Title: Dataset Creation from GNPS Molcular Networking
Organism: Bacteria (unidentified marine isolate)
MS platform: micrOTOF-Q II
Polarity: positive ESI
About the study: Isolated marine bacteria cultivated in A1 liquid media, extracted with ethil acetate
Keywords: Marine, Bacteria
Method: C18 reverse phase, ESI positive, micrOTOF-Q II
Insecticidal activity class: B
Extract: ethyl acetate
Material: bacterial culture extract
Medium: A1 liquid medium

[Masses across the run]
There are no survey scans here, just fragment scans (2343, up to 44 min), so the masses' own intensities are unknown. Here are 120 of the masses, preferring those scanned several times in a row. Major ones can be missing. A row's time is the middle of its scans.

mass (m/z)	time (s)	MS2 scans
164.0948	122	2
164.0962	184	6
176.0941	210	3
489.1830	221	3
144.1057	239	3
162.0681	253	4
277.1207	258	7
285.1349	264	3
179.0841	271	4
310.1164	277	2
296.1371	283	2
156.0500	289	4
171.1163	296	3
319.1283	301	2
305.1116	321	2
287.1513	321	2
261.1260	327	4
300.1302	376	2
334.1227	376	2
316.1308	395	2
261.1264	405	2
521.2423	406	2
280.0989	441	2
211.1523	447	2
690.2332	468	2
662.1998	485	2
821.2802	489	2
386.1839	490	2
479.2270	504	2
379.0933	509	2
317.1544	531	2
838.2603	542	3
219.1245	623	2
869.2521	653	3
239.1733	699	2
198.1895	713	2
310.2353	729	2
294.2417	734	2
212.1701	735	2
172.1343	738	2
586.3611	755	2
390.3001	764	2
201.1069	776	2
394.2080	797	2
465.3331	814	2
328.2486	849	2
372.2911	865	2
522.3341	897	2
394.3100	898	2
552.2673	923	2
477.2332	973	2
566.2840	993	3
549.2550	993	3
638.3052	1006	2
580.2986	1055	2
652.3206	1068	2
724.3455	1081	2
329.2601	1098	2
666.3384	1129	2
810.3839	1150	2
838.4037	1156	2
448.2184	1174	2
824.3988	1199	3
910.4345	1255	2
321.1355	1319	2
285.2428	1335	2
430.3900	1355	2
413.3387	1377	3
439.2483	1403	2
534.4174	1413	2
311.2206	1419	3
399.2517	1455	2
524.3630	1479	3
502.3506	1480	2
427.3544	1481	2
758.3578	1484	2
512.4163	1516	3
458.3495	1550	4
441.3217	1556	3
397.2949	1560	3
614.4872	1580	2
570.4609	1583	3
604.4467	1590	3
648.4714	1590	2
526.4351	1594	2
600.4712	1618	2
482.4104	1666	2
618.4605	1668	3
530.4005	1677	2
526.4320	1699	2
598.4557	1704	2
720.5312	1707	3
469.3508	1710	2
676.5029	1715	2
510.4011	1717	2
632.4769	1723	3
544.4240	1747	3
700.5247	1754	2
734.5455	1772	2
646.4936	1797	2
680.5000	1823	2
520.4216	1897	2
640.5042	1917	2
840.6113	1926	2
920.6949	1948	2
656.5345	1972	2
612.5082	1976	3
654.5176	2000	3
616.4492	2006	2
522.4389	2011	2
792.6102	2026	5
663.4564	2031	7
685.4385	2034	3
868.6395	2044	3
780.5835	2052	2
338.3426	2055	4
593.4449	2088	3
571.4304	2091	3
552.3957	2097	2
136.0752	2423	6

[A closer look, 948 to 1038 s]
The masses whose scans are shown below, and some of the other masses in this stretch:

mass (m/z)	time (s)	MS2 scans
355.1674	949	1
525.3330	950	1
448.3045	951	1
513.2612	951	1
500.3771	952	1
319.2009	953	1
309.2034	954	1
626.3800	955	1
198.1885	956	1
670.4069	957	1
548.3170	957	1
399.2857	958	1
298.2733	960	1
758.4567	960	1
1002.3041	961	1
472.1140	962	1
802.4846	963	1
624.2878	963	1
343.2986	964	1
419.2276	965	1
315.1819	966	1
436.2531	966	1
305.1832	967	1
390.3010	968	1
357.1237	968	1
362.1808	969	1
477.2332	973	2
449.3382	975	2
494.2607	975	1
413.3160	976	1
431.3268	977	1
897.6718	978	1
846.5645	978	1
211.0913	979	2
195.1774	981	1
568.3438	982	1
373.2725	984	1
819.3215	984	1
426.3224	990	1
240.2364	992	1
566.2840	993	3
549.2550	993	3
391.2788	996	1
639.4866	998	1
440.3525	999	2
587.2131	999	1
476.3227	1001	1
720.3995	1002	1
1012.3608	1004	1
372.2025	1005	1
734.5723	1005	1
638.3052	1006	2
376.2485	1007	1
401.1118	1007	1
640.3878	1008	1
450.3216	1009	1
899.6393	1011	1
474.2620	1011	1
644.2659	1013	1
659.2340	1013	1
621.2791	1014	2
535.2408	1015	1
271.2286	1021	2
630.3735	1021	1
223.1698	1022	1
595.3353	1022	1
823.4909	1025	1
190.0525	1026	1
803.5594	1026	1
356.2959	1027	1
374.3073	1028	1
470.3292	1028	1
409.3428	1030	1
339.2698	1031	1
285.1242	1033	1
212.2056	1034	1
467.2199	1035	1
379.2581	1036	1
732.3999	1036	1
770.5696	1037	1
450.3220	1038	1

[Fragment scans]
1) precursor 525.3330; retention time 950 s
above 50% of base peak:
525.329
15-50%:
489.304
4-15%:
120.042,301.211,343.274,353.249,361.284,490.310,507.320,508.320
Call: Mass differences fit H2O to 507.320. No confident formula. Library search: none.

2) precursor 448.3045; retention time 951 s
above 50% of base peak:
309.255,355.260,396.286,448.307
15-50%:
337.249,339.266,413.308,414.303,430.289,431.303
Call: Likely formula C26H41NO5 ([M+H]+, ion C26H42NO5+). Likely class: Steroids and steroid derivatives. This scan alone may not settle the call.
Candidates for C26H41NO5 [M+H]+, with the chance of each: CC(CCC(=O)NCC(=O)O)C1CCC2C3CCC4CC(O)CCC4(C)C3CC(=O)C12C (in silico), p=14% | 7-oxo-glycolithocholate, CC(CCC(=O)NCC(=O)O)C1CCC2C3C(=O)CC4CC(O)CCC4(C)C3CCC12C, p=3% | none of these, p=83%
Peak assignments: 448.307 C26H42NO5+ precursor | 430.289 C26H40NO4+ (loss of H2O) | 355.260 C24H35O2+ (loss of C2H7NO3) | 339.266 C24H35O+ (loss of C2H7NO4) | 337.249 C24H33O+ | 309.255 C23H33+ (loss of C3H9NO5)

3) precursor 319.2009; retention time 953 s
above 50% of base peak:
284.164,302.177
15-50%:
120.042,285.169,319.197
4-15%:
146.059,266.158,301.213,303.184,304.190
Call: Tentative composition C18H27N2O3+.
Peak assignments: 319.197 C18H27N2O3+ precursor | 302.177 C18H24NO3+ (loss of NH3) | 284.164 C18H22NO2+ (loss of H2O + NH3) | 146.059 C9H8NO+ (loss of C9H19NO2) | 120.042 C7H6NO+ (loss of C11H21NO2)

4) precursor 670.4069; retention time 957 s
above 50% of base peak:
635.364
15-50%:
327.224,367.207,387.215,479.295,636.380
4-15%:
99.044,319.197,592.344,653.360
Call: Mass differences fit H2O + NH3 to 635.364. Ranked ion formulas (unconfirmed): C35H61NO9P+ 0.30. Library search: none.

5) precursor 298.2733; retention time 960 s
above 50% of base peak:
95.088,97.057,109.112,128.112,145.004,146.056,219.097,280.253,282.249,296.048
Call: Tentative composition C18H36NO2+. Much of the strong signal is not assigned to this ion.

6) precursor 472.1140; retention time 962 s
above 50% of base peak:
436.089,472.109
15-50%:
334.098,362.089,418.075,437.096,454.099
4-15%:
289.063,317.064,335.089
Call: Tentative composition C22H22ClF3NO5+.
Candidates for C22H21ClF3NO5 [M+H]+, with the chance of each: Cn1c(=O)c(CCO)c(-c2cc(Cl)cc(CC(O)CO)c2O)c2cc(C(F)(F)F)ccc21, p=38% | none of these, p=62%
Peak assignments: 472.109 C22H22ClF3NO5+ precursor | 454.099 C22H20ClF3NO4+ (loss of H2O) | 437.096 C22H20ClF2O5+ (loss of H2FN) | 436.089 C22H18ClF3NO3+ (loss of 2 H2O)

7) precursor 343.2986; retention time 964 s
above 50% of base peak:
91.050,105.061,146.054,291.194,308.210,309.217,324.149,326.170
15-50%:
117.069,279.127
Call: No confident formula. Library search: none.

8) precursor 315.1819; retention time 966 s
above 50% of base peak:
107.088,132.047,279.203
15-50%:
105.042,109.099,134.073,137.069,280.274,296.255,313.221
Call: Mass differences fit HCl to 279.203. No confident formula. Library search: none.

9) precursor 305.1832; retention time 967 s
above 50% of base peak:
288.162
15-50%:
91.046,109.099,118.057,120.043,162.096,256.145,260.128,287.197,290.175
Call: No confident formula. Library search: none.

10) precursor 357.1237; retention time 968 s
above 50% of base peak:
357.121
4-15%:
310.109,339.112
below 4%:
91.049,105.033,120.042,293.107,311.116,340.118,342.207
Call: Mass differences fit H2O to 339.112, CH2O2 to 311.116, CH2O2 + H2O to 293.107. Ranked ion formulas (unconfirmed): C22H17N2O3+ 0.62. Top candidate: [M+H]+ of C22H16N2O3. Assuming C22H17N2O3+: assigned product ions: 339.112 C22H15N2O2+, 311.116 C21H15N2O+, 293.107 C21H13N2+, 120.042 C7H6NO+, 105.033 C7H5O+, 91.049 C2H7N2O2+. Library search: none.

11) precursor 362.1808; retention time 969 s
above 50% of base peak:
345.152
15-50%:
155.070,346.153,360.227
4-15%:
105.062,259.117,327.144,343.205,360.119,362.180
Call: Mass differences fit NH3 to 345.152, H2O + NH3 to 327.144. No confident formula. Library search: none.

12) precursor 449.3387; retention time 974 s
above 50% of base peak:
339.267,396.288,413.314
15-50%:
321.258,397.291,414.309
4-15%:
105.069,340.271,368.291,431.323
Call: Likely formula C26H44N2O4 ([M+H]+, ion C26H45N2O4+).
Peak assignments: 431.323 C26H43N2O3+ (loss of H2O) | 413.314 C26H41N2O2+ (loss of 2 H2O) | 396.288 C26H38NO2+ (loss of 2 H2O + NH3) | 368.291 C25H38NO+ | 339.267 C24H35O+ | 321.258 C24H33+ | 105.069 C8H9+

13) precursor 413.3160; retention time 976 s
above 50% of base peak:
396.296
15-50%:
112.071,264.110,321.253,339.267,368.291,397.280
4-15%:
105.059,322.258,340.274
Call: Comes out with scan 12, and together they fit one molecule, C26H44N2O4, as [M+H]+ there and [M+H-2H2O]+ here. That would make the ion C26H41N2O2+.

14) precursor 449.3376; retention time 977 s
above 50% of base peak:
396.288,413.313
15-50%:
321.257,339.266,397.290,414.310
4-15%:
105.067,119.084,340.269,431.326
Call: Likely formula C26H44N2O4 ([M+H]+, ion C26H45N2O4+).
Peak assignments: 431.326 C26H43N2O3+ (loss of H2O) | 413.313 C26H41N2O2+ (loss of 2 H2O) | 396.288 C26H38NO2+ (loss of 2 H2O + NH3) | 321.257 C24H33+ | 119.084 C9H11+

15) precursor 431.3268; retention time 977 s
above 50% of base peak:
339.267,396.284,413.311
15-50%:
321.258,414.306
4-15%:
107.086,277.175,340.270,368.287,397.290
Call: Comes out with scan 12, and together they fit one molecule, C26H44N2O4, as [M+H]+ there and [M+H-H2O]+ here. So this ion is probably C26H43N2O3+.
Peak assignments: 413.311 C26H41N2O2+ (loss of H2O) | 396.284 C26H38NO2+ (loss of H2O + NH3) | 339.267 C24H35O+ (loss of C2H8N2O2) | 321.258 C24H33+ | 107.086 C8H11+

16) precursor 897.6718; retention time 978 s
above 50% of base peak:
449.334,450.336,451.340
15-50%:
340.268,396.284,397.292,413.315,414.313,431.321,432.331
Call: Appears at about the same time as scan 12, and the two masses fit one molecule, C26H44N2O4, as [M+H]+ there and [2M+H]+ here. That would make the ion C52H89N4O8+.

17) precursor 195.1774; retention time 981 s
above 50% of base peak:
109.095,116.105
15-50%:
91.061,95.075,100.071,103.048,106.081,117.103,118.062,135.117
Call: No confident formula. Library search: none.

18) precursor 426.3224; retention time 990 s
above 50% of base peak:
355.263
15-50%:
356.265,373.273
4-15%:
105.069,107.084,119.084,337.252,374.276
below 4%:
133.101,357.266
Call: Putatively cholic acid (C24H40O5, [M+NH4]+): CC(CCC(=O)O)C1CCC2C3C(O)CC4CC(O)CCC4(C)C3CC(O)C12C. Belongs to Lipids and lipid-like molecules / Steroids and steroid derivatives.
Peak assignments: 373.273 C24H37O3+ (loss of 2 H2O + NH3) | 355.263 C24H35O2+ | 337.252 C24H33O+ | 133.101 C10H13+ | 119.084 C9H11+ | 107.084 C8H11+ | 105.069 C8H9+

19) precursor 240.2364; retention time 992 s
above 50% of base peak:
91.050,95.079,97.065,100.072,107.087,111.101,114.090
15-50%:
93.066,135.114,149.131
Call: No confident formula. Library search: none.

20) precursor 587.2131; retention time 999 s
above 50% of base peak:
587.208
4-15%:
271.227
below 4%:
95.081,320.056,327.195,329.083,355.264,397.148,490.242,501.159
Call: Ranked ion formulas (unconfirmed): C26H36N4NaO8S+ 0.14. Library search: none.

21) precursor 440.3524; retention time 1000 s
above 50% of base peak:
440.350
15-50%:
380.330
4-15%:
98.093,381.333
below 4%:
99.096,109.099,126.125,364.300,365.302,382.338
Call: Likely formula C29H45NO2 ([M+H]+, ion C29H46NO2+).
Candidates for C29H45NO2 [M+H]+, with the chance of each: CC(=O)OC1CCC2(C)C(=CCC3C2CCC2(C)C3CC3C2C(C)C2CCC(C)CN23)C1, p=10% | CC(=O)OC1CC2C3CC=C4CC=CCC4(C)C3CCC2(C)C1C(C)C1CCC(C)CN1 (in silico), p=3% | none of these, p=87%
Peak assignments: 440.350 C29H46NO2+ precursor | 380.330 C27H42N+ (loss of C2H4O2)

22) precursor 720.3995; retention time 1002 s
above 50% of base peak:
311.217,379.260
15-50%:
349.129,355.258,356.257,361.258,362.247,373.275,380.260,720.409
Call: Ranked ion formulas (unconfirmed): C38H58NO12+ 0.10. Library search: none.

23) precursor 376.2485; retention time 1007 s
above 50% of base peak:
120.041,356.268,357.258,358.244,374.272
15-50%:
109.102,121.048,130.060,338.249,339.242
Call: Tentative composition C22H34NO4+. Much of the strong signal is not assigned to this ion.

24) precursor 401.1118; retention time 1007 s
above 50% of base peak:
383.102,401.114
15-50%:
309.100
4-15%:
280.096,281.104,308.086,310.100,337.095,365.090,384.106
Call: Mass differences fit H2O to 383.102, 2 H2O to 365.090, CH2O2 + H2O to 337.095. Ranked ion formulas (unconfirmed): C21H18N2NaO5+ 0.66; C16H22N2O8P+ 0.22; C17H22ClN2O7+ 0.09. Top candidate: [M+Na]+ of C21H18N2O5. Assuming C21H18N2NaO5+: peaks explained: 383.102 C21H16N2NaO4+, 337.095 C20H14N2NaO2+, 308.086 C16H15NNaO4+, 280.096 C17H14NO3+. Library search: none.

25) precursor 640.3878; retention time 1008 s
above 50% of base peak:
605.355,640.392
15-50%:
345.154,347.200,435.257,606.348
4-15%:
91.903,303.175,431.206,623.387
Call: Ranked ion formulas (unconfirmed): C30H58NO13+ 0.12. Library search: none.

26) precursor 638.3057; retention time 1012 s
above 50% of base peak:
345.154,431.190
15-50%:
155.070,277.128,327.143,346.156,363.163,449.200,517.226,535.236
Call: [M+NH4]+ of C28H44O15, probably CC(O)CC(=O)OC(C)CC(=O)OC(C)CC(=O)OC(C)CC(=O)OC(C)CC(=O)OC(C)CC(=O)OC(C)CC(=O)O. Likely class: Carboxylic acids and derivatives.
Candidates for C28H44O15 [M+NH4]+, with the chance of each: CC(O)CC(=O)OC(C)CC(=O)OC(C)CC(=O)OC(C)CC(=O)OC(C)CC(=O)OC(C)CC(=O)OC(C)CC(=O)O, p=74% | none of these, p=26%
Peak assignments: 535.236 C24H39O13+ (loss of C4H9NO2) | 517.226 C24H37O12+ (loss of C4H11NO3) | 449.200 C20H33O11+ (loss of C8H15NO4) | 431.190 C20H31O10+ | 363.163 C16H27O9+ | 345.154 C16H25O8+ | 327.143 C16H23O7+ | 277.128 C12H21O7+ | 155.070 C8H11O3+

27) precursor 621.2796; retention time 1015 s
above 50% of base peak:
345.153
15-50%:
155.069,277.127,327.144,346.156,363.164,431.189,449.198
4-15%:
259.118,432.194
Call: Tentative composition C28H45O15+.
Peak assignments: 449.198 C20H33O11+ (loss of C8H12O4) | 431.189 C20H31O10+ (loss of C8H14O5) | 363.164 C16H27O9+ | 345.153 C16H25O8+ | 327.144 C16H23O7+ | 277.127 C12H21O7+ | 259.118 C12H19O6+ | 155.069 C8H11O3+

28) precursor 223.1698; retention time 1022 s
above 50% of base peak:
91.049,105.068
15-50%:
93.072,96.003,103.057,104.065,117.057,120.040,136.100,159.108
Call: Likely formula C14H22O2 ([M+H]+, ion C14H23O2+). Much of the strong signal is not assigned to this ion.

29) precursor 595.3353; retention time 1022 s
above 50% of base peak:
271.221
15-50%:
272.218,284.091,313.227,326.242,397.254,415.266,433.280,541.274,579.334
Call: Mass differences fit C6H10O5 to 433.280, C6H12O6 to 415.266. No confident formula. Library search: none.

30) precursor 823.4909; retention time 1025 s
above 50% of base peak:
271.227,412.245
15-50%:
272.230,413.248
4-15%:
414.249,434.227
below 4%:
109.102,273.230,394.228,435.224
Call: The ion is C36H77N2O14P2+. Likely class: Glycerophospholipids.

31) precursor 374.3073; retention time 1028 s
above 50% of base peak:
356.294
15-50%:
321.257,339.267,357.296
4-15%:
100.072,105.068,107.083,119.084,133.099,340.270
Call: Tentative composition C24H40NO2+. Another ion of the same compound would help confirm this.
Peak assignments: 356.294 C24H38NO+ (loss of H2O) | 339.267 C24H35O+ (loss of H2O + NH3) | 321.257 C24H33+ (loss of 2 H2O + NH3) | 133.099 C10H13+ | 119.084 C9H11+ | 107.083 C8H11+ | 105.068 C8H9+

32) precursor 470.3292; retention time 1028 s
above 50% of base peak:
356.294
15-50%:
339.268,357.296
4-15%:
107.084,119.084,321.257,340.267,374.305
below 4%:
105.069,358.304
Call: Ranked ion formulas (unconfirmed): C26H48NO4S+ 0.50. Top candidate: [M+H]+ of C26H47NO4S. Assuming C26H48NO4S+: peaks explained: 340.267 C20H38NOS+, 119.084 C9H11+, 107.084 C8H11+. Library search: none.

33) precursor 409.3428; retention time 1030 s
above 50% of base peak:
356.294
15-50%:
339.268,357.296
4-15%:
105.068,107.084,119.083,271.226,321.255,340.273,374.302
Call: Level 3: related to the [M+NH4]+ ion of ChenoDeoxyCholic acid, CC(CCC(=O)O)C1CCC2C3C(O)CC4CC(O)CCC4(C)C3CCC12C, with +HN -O (-0.9840 Da). Likely C24H41NO3, observed as [M+NH4]+. Most simply O replaced by NH (such as acid to amide), position undetermined. Treat the relationship as a lead only.
Peak assignments: 374.302 C24H40NO2+ (loss of H2O + NH3) | 356.294 C24H38NO+ (loss of 2 H2O + NH3) | 321.255 C19H33N2O2+ (loss of C5H12O) | 119.083 C9H11+ | 107.084 C8H11+ | 105.068 C8H9+

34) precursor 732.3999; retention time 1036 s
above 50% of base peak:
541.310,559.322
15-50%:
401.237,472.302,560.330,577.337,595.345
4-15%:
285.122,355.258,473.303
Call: Ranked ion formulas (unconfirmed): C39H58NO12+ 0.14. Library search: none.

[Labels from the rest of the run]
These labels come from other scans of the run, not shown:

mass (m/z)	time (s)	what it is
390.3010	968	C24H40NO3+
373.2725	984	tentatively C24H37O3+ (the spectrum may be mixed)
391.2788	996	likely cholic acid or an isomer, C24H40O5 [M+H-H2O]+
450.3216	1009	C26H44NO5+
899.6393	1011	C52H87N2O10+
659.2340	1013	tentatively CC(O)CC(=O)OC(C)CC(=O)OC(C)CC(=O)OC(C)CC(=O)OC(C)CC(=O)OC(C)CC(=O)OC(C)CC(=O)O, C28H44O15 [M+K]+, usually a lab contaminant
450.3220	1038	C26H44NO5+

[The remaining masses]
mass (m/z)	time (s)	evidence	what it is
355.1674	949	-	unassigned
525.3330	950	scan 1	unassigned
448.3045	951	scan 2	probably C26H41NO5 [M+H]+
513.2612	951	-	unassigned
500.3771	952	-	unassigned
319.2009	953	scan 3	tentatively C18H27N2O3+
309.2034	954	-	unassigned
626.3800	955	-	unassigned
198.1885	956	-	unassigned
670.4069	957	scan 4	unassigned
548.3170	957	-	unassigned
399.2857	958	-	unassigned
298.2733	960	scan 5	tentatively C18H36NO2+ (the spectrum may be mixed)
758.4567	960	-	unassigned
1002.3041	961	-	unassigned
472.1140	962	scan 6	tentatively C22H22ClF3NO5+
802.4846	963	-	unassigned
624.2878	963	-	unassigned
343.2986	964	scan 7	unassigned
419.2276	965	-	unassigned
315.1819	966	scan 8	unassigned
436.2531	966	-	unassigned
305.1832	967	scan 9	unassigned
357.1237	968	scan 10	unassigned
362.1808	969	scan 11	unassigned
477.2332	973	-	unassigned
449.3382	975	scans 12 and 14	probably C26H44N2O4 [M+H]+
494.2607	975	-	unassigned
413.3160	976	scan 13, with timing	probably [M+H-2H2O]+ of the molecule that gives 449.3382 (C26H44N2O4)
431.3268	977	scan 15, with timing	probably [M+H-H2O]+ of the molecule that gives 449.3382 (C26H44N2O4)
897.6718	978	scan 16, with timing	probably [2M+H]+ of the molecule that gives 449.3382 (C26H44N2O4)
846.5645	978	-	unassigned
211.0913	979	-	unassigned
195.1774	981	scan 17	unassigned
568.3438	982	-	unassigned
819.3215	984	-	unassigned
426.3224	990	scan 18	putatively cholic acid, C24H40O5 [M+NH4]+
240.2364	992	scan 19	unassigned
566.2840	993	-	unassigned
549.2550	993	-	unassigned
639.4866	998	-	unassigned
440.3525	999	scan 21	probably C29H45NO2 [M+H]+
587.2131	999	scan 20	unassigned
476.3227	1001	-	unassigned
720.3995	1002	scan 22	unassigned
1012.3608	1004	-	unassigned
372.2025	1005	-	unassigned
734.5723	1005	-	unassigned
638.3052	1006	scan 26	likely CC(O)CC(=O)OC(C)CC(=O)OC(C)CC(=O)OC(C)CC(=O)OC(C)CC(=O)OC(C)CC(=O)OC(C)CC(=O)O, C28H44O15 [M+NH4]+, usually a lab contaminant
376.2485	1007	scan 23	tentatively C22H34NO4+ (the spectrum may be mixed)
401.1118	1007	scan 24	unassigned
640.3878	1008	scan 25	unassigned
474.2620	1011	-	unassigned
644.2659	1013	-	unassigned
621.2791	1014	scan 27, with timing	probably [M+H]+ of the molecule that gives 659.2340 (C28H44O15), usually a lab contaminant
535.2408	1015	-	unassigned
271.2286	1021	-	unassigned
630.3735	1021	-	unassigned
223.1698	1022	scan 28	probably C14H22O2 [M+H]+ (the spectrum may be mixed)
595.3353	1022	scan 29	unassigned
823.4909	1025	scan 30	C36H77N2O14P2+
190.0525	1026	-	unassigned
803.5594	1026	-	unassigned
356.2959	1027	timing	probably [M+H-2H2O]+ of the molecule that gives 409.3428 (C24H41NO3)
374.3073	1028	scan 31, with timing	probably [M+H-H2O]+ of the molecule that gives 409.3428 (C24H41NO3)
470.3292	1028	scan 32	unassigned
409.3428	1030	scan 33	probably C24H41NO3 [M+NH4]+
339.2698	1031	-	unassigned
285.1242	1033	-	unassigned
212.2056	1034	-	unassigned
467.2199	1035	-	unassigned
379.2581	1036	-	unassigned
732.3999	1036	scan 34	unassigned
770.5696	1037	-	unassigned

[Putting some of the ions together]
- At 975 s, 4 masses probably come from one molecule, C26H44N2O4: 449.3382 [M+H]+, 431.3268 [M+H-H2O]+, 413.3160 [M+H-2H2O]+ and 897.6718 [2M+H]+.
- At 1013 s, 2 masses probably come from one molecule, tentatively CC(O)CC(=O)OC(C)CC(=O)OC(C)CC(=O)OC(C)CC(=O)OC(C)CC(=O)OC(C)CC(=O)OC(C)CC(=O)O (C28H44O15), usually a lab contaminant: 659.2340 [M+K]+ and 621.2791 [M+H]+.
- At 1030 s, 3 masses probably come from one molecule, C24H41NO3: 409.3428 [M+NH4]+, 374.3073 [M+H-H2O]+ and 356.2959 [M+H-2H2O]+.